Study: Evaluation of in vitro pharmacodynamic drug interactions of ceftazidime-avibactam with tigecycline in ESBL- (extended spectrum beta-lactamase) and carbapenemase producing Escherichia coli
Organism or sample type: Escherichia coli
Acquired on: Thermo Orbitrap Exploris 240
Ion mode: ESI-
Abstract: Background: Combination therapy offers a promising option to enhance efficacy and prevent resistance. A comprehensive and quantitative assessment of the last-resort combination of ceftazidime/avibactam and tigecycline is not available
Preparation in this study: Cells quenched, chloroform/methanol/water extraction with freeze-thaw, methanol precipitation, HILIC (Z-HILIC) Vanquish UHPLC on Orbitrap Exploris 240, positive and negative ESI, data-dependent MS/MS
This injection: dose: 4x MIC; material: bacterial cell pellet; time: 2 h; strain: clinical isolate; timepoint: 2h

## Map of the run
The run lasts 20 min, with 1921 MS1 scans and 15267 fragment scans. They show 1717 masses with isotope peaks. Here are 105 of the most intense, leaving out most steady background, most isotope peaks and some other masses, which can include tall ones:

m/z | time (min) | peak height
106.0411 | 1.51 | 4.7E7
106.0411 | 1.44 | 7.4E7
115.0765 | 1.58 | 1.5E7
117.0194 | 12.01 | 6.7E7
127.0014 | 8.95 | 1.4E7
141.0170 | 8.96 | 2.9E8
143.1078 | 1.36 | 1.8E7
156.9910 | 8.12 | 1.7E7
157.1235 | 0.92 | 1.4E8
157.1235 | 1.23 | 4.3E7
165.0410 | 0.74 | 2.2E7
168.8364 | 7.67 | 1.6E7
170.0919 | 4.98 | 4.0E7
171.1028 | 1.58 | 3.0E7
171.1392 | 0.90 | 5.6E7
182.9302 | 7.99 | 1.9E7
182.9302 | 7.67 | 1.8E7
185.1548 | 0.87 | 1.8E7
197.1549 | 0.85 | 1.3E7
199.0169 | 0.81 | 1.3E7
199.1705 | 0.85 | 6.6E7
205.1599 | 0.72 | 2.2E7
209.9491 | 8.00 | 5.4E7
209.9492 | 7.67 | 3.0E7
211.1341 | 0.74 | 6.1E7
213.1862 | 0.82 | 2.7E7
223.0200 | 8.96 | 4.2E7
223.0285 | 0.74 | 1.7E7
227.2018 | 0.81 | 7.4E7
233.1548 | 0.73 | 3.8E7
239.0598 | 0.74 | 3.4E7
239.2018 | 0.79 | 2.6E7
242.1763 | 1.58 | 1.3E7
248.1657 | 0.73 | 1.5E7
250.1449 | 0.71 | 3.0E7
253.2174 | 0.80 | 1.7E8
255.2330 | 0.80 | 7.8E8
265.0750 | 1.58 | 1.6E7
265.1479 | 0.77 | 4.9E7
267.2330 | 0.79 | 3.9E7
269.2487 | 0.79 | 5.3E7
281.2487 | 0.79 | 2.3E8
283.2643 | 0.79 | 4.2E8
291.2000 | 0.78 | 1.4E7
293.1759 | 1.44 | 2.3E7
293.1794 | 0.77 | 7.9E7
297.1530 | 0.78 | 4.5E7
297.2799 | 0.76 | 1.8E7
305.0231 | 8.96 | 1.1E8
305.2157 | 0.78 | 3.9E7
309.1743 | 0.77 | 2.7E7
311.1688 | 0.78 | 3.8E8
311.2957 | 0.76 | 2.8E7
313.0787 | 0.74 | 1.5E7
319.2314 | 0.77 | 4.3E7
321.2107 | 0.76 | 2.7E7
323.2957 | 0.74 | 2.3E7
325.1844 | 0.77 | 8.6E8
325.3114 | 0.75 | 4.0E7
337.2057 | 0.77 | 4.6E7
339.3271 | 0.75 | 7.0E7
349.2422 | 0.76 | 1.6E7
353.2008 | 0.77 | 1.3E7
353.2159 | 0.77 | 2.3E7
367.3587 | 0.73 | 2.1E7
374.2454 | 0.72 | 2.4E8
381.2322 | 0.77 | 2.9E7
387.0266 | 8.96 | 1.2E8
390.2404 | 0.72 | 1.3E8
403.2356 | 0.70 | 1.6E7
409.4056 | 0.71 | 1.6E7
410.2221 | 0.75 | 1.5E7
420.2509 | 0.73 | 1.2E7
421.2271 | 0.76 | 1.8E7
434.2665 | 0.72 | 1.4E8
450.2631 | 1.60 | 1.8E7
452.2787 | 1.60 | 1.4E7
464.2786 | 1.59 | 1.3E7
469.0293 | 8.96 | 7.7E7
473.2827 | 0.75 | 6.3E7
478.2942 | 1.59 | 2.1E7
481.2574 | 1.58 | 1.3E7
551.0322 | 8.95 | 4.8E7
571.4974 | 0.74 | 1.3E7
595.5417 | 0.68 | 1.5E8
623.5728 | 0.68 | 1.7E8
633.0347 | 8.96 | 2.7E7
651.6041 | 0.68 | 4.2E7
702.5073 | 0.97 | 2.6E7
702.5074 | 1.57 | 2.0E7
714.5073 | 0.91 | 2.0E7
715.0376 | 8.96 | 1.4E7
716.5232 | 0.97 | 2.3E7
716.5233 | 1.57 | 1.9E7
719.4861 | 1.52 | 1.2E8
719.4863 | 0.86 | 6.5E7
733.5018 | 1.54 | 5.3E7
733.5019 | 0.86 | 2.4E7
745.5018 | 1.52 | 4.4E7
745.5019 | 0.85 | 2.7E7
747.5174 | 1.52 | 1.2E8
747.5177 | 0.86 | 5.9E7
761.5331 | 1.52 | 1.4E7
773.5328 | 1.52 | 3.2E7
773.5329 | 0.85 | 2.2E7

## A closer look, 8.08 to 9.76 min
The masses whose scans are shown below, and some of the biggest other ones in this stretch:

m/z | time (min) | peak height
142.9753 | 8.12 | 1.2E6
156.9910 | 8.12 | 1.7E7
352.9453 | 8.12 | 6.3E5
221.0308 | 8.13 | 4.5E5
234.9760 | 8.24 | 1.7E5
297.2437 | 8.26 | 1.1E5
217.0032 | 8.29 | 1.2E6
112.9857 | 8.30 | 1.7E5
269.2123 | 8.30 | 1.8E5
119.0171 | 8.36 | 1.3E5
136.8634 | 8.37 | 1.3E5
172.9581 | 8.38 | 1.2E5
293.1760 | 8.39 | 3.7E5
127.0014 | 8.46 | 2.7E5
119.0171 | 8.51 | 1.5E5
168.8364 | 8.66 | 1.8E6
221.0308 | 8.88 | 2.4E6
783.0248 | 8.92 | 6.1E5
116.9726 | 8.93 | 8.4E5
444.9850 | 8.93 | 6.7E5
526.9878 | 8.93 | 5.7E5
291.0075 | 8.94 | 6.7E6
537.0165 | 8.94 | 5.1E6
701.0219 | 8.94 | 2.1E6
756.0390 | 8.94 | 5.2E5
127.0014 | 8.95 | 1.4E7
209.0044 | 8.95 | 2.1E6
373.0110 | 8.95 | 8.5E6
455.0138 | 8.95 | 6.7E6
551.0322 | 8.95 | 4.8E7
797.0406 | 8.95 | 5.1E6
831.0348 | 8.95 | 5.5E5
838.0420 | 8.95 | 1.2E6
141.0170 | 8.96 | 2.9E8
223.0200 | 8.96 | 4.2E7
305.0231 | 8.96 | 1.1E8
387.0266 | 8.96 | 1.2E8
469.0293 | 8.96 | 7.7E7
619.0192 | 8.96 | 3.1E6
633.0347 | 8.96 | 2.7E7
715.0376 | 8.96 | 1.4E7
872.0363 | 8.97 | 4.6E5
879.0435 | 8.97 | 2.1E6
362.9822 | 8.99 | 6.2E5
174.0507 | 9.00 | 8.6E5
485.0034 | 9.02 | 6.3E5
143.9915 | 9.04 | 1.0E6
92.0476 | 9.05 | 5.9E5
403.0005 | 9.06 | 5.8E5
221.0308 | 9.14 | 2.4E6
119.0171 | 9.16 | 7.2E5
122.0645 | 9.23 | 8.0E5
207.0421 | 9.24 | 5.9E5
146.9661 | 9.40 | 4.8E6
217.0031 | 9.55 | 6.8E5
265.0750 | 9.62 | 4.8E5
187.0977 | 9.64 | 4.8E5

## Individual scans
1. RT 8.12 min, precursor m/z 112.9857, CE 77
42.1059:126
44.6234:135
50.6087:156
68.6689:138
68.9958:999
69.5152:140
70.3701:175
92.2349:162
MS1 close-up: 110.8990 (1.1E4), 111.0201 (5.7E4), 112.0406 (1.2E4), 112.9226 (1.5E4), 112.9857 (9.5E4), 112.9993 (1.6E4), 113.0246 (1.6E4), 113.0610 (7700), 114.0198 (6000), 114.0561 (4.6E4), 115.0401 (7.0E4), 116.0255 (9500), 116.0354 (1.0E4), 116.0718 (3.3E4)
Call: The ion is C2F3O2-. A better scan would help confirm this.

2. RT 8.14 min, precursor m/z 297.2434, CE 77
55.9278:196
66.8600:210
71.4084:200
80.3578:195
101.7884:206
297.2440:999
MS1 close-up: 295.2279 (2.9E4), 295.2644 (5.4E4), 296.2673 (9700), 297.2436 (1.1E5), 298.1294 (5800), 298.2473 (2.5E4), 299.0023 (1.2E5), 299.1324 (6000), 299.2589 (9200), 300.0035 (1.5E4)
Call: The ion is C18H33O3-. A better scan would help confirm this.

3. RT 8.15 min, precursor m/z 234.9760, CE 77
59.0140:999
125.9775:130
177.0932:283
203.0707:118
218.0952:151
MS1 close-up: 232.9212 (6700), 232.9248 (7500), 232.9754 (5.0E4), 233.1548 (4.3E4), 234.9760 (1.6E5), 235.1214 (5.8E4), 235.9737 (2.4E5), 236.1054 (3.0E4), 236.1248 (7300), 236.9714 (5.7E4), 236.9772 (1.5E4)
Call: Likely inorganic or metal-containing ion. A better scan would help confirm this.

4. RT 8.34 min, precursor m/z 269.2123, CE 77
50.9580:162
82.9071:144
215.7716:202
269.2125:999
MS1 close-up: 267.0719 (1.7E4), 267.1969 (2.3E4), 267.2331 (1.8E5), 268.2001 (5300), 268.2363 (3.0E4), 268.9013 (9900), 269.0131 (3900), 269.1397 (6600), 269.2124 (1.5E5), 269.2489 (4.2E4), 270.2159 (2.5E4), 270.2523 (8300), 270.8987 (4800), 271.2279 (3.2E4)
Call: Ion formula probably C16H29O3-. May be an in-source fragment.

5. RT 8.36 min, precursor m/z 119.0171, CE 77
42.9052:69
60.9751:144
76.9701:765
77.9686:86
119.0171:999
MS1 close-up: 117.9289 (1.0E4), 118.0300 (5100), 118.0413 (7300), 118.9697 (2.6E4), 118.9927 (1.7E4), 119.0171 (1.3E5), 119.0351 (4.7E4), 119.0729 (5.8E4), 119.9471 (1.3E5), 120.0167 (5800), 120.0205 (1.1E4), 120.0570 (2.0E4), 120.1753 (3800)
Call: C4H7O2S-; most likely C4H8O2S as [M-H]-. No structure assigned. The spectrum may be mixed.
Peak assignments: 119.0171 = C4H7O2S- precursor; 76.9701 = CHO2S-; 60.9751 = CHOS-
Chance of each structure for C4H8O2S [M-H]-: Allyl methyl sulfone, C=CCS(C)(=O)=O: 15%; something else: 85%

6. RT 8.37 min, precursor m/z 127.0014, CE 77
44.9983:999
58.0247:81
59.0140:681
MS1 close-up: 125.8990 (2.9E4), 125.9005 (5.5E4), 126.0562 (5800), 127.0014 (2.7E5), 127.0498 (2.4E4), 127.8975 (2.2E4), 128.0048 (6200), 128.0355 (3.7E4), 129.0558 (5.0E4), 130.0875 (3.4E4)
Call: Reads as salt cluster ion (C3H4O4Na-). A better scan would help confirm this.

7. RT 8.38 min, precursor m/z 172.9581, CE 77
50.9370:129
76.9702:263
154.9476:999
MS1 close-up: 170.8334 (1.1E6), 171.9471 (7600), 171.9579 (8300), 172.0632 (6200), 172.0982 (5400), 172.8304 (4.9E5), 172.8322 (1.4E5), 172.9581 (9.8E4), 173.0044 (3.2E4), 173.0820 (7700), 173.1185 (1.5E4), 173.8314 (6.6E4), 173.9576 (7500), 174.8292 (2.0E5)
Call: Ion formula probably C2H5O5S2-. A better scan would help confirm this. The spectrum may be mixed.
Peak assignments: 154.9476 = C2H3O4S2-; 76.9702 = CHO2S-

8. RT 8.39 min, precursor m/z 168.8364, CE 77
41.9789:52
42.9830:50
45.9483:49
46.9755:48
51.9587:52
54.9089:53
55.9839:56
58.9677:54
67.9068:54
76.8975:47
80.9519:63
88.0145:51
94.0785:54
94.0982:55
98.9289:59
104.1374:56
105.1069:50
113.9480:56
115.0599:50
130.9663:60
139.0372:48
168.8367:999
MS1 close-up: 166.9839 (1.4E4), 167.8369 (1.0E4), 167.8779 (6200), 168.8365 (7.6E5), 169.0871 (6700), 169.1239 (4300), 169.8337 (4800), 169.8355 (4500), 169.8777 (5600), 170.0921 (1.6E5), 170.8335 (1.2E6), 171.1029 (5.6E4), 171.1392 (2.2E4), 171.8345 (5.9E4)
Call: Likely inorganic or metal-containing ion.

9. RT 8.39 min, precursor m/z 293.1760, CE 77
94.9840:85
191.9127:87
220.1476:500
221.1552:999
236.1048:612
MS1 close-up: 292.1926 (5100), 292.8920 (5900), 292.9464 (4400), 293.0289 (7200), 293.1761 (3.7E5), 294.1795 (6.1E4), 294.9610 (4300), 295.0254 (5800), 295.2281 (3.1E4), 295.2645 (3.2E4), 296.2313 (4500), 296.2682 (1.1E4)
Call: Tentative formulas, best first: C17H25O4-, score 0.88.

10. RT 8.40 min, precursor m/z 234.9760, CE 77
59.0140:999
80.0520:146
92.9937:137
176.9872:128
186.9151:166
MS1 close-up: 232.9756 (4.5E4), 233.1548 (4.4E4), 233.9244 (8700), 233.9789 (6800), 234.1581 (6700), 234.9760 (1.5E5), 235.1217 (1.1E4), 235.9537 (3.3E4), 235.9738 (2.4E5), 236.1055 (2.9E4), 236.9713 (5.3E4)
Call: Likely inorganic or metal-containing ion. A better scan would help confirm this.

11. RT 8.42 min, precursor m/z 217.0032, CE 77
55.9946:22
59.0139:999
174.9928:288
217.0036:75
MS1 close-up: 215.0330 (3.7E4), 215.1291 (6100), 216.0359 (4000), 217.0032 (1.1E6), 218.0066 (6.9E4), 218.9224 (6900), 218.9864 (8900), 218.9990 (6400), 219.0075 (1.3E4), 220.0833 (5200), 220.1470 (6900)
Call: Precursor loses C2H2O to 174.9928. Tentative formulas, best first: C4H11O6P2-, score 0.69; C5H5N4O4S-, score 0.15. The first would be C4H12O6P2 as [M-H]-. Assuming C4H11O6P2-: assigned product ions: 174.9928 C2H9O5P2-, 59.0139 C2H3O2-.

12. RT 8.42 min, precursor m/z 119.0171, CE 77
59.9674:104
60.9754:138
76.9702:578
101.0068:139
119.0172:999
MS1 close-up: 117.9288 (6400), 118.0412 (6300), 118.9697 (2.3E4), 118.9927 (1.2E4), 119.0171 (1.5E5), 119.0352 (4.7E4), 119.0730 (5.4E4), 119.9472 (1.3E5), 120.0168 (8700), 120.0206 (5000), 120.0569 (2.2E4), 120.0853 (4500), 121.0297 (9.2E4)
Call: Ion formula probably C4H7O2S-. Class: Sulfonyls. The spectrum may be mixed.
Peak assignments: 119.0172 = C4H7O2S- precursor; 101.0068 = C4H5OS-; 76.9702 = CHO2S-; 60.9754 = CHOS-

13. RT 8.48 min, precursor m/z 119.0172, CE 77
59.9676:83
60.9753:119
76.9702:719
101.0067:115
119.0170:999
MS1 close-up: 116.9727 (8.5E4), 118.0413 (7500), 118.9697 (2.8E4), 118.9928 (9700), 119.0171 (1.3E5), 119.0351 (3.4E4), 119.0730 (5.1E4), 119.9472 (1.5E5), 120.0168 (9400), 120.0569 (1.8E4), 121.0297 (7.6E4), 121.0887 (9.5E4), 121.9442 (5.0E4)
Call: Ion formula probably C4H7O2S-. Class: Sulfonyls.
Peak assignments: 119.0170 = C4H7O2S- precursor; 101.0067 = C4H5OS-; 76.9702 = CHO2S-; 60.9753 = CHOS-

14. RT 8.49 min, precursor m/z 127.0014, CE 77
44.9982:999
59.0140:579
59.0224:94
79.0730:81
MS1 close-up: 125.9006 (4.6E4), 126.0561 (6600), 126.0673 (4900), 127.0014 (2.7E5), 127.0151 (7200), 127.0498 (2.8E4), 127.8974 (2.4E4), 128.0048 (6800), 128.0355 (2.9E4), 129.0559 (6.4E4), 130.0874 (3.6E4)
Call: Reads as salt cluster ion (C3H4O4Na-).

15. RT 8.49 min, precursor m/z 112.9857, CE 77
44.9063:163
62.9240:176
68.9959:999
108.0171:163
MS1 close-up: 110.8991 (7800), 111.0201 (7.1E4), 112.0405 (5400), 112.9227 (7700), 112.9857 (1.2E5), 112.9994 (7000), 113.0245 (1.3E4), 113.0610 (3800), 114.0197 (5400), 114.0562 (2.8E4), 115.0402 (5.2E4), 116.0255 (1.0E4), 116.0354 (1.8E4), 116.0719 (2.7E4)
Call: C2F3O2-; most likely C2HF3O2 as [M-H]-. No structure assigned. Class: Carboxylic acids and derivatives.
Peak assignments: 68.9959 = CF3-
Chance of each structure for C2HF3O2 [M-H]-: Trifluoroacetic acid, O=C(O)C(F)(F)F: 48%; 2,2-difluoro-2-hydroxyacetyl fluoride, O=C(F)C(O)(F)F: 10%; 3,3,4-trifluorodioxetane, FC1OOC1(F)F: 5%; something else: 37%

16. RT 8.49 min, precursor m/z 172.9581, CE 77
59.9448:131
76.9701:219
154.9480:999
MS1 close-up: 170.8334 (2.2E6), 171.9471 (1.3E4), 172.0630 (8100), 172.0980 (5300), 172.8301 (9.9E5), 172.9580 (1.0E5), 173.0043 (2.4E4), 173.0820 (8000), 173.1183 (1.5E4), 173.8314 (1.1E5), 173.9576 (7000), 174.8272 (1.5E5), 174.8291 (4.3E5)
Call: Ion formula probably C2H5O5S2-. The spectrum may be mixed.
Peak assignments: 154.9480 = C2H3O4S2-; 76.9701 = CHO2S-

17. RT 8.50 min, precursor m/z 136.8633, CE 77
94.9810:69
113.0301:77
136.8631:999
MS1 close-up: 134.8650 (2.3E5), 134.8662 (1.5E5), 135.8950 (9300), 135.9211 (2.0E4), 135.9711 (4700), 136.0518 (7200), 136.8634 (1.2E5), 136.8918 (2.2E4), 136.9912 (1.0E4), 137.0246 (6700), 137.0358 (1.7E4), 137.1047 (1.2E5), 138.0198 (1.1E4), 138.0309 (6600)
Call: Likely inorganic or metal-containing ion. A better scan would help confirm this. The spectrum may be mixed.

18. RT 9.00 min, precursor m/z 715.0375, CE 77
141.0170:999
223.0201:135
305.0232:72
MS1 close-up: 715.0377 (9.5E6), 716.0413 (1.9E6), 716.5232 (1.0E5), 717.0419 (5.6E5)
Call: Reads as salt cluster ion (C18H27O18Na8-).

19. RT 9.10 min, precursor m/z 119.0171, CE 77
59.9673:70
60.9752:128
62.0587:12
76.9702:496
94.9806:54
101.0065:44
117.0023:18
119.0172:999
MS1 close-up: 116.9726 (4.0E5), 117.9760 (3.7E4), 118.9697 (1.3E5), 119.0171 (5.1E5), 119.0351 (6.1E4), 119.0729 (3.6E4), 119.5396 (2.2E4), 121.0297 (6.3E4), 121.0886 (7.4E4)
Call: Ion formula probably C4H7O2S-. Class: Sulfonyls.
Peak assignments: 119.0172 = C4H7O2S- precursor; 101.0065 = C4H5OS-; 76.9702 = CHO2S-; 60.9752 = CHOS-

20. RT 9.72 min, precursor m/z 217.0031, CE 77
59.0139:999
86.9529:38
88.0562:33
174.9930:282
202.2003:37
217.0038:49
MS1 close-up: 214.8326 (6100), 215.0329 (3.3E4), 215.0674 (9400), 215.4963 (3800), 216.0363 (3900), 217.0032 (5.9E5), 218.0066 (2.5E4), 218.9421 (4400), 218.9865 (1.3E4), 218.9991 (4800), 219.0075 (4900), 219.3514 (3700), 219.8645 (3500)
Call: Precursor loses C2H2O to 174.9930. Tentative formulas, best first: C4H11O6P2-, score 0.65. The first would be C4H12O6P2 as [M-H]-. Assuming C4H11O6P2-: assigned product ions: 174.9930 C2H9O5P2-, 59.0139 C2H3O2-.

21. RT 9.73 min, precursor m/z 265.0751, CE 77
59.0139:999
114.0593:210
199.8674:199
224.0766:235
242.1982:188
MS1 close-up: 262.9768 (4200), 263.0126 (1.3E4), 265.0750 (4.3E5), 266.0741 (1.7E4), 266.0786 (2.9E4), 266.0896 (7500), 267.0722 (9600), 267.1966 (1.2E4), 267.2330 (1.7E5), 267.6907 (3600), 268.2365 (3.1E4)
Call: Ion formula probably C10H17O6S-.
Peak assignments: 59.0139 = C2H3O2-

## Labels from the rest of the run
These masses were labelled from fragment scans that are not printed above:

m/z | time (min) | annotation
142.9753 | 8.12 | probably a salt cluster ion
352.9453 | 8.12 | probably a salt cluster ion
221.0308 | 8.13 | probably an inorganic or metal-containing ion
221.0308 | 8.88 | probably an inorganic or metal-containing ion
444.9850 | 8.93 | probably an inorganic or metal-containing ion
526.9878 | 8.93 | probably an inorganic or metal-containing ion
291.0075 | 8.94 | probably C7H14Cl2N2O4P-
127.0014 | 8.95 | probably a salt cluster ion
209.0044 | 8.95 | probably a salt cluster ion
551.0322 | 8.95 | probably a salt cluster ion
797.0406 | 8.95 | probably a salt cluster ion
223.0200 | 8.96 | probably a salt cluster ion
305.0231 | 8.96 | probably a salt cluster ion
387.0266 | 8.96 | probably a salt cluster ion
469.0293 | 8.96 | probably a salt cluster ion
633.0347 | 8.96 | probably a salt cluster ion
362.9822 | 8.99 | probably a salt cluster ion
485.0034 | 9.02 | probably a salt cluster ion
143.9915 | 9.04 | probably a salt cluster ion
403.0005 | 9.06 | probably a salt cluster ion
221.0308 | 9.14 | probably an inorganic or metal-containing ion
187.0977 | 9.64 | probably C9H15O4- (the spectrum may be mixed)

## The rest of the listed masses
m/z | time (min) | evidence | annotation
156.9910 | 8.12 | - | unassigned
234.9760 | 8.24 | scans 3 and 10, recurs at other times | probably an inorganic or metal-containing ion (perhaps background, or a peak's tail)
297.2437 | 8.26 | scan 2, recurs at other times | probably C18H33O3- (perhaps background, or a peak's tail)
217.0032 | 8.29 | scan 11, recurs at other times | unassigned (perhaps background, or a peak's tail)
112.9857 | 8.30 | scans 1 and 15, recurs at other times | probably C2HF3O2 [M-H]- (perhaps background, or a peak's tail)
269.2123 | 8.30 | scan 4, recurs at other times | tentatively C16H29O3- (perhaps background, or a peak's tail)
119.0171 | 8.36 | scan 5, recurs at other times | probably C4H8O2S [M-H]- (the spectrum may be mixed) (perhaps background, or a peak's tail)
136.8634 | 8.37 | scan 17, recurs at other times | probably an inorganic or metal-containing ion (perhaps background, or a peak's tail)
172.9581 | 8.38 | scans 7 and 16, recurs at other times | tentatively C2H5O5S2- (the spectrum may be mixed) (perhaps background, or a peak's tail)
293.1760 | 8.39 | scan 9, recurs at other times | unassigned (perhaps background, or a peak's tail)
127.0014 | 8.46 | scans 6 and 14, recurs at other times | probably a salt cluster ion (perhaps background, or a peak's tail)
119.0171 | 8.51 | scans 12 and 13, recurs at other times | tentatively C4H7O2S- (the spectrum may be mixed) (perhaps background, or a peak's tail)
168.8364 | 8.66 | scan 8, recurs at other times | probably an inorganic or metal-containing ion (perhaps background, or a peak's tail)
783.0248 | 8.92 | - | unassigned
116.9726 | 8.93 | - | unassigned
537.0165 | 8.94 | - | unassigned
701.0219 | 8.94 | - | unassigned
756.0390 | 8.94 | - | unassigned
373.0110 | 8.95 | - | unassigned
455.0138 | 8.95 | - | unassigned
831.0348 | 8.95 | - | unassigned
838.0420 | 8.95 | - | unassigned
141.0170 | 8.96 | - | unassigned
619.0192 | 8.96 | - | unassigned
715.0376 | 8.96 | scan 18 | probably a salt cluster ion
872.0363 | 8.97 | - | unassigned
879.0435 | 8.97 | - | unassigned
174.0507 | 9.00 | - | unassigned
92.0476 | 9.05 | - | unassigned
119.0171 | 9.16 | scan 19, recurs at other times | tentatively C4H7O2S- (perhaps background, or a peak's tail)
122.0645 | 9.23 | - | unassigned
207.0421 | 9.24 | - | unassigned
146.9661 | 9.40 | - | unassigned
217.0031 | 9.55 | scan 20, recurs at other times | unassigned (perhaps background, or a peak's tail)
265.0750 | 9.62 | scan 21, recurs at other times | tentatively C10H17O6S- (perhaps background, or a peak's tail)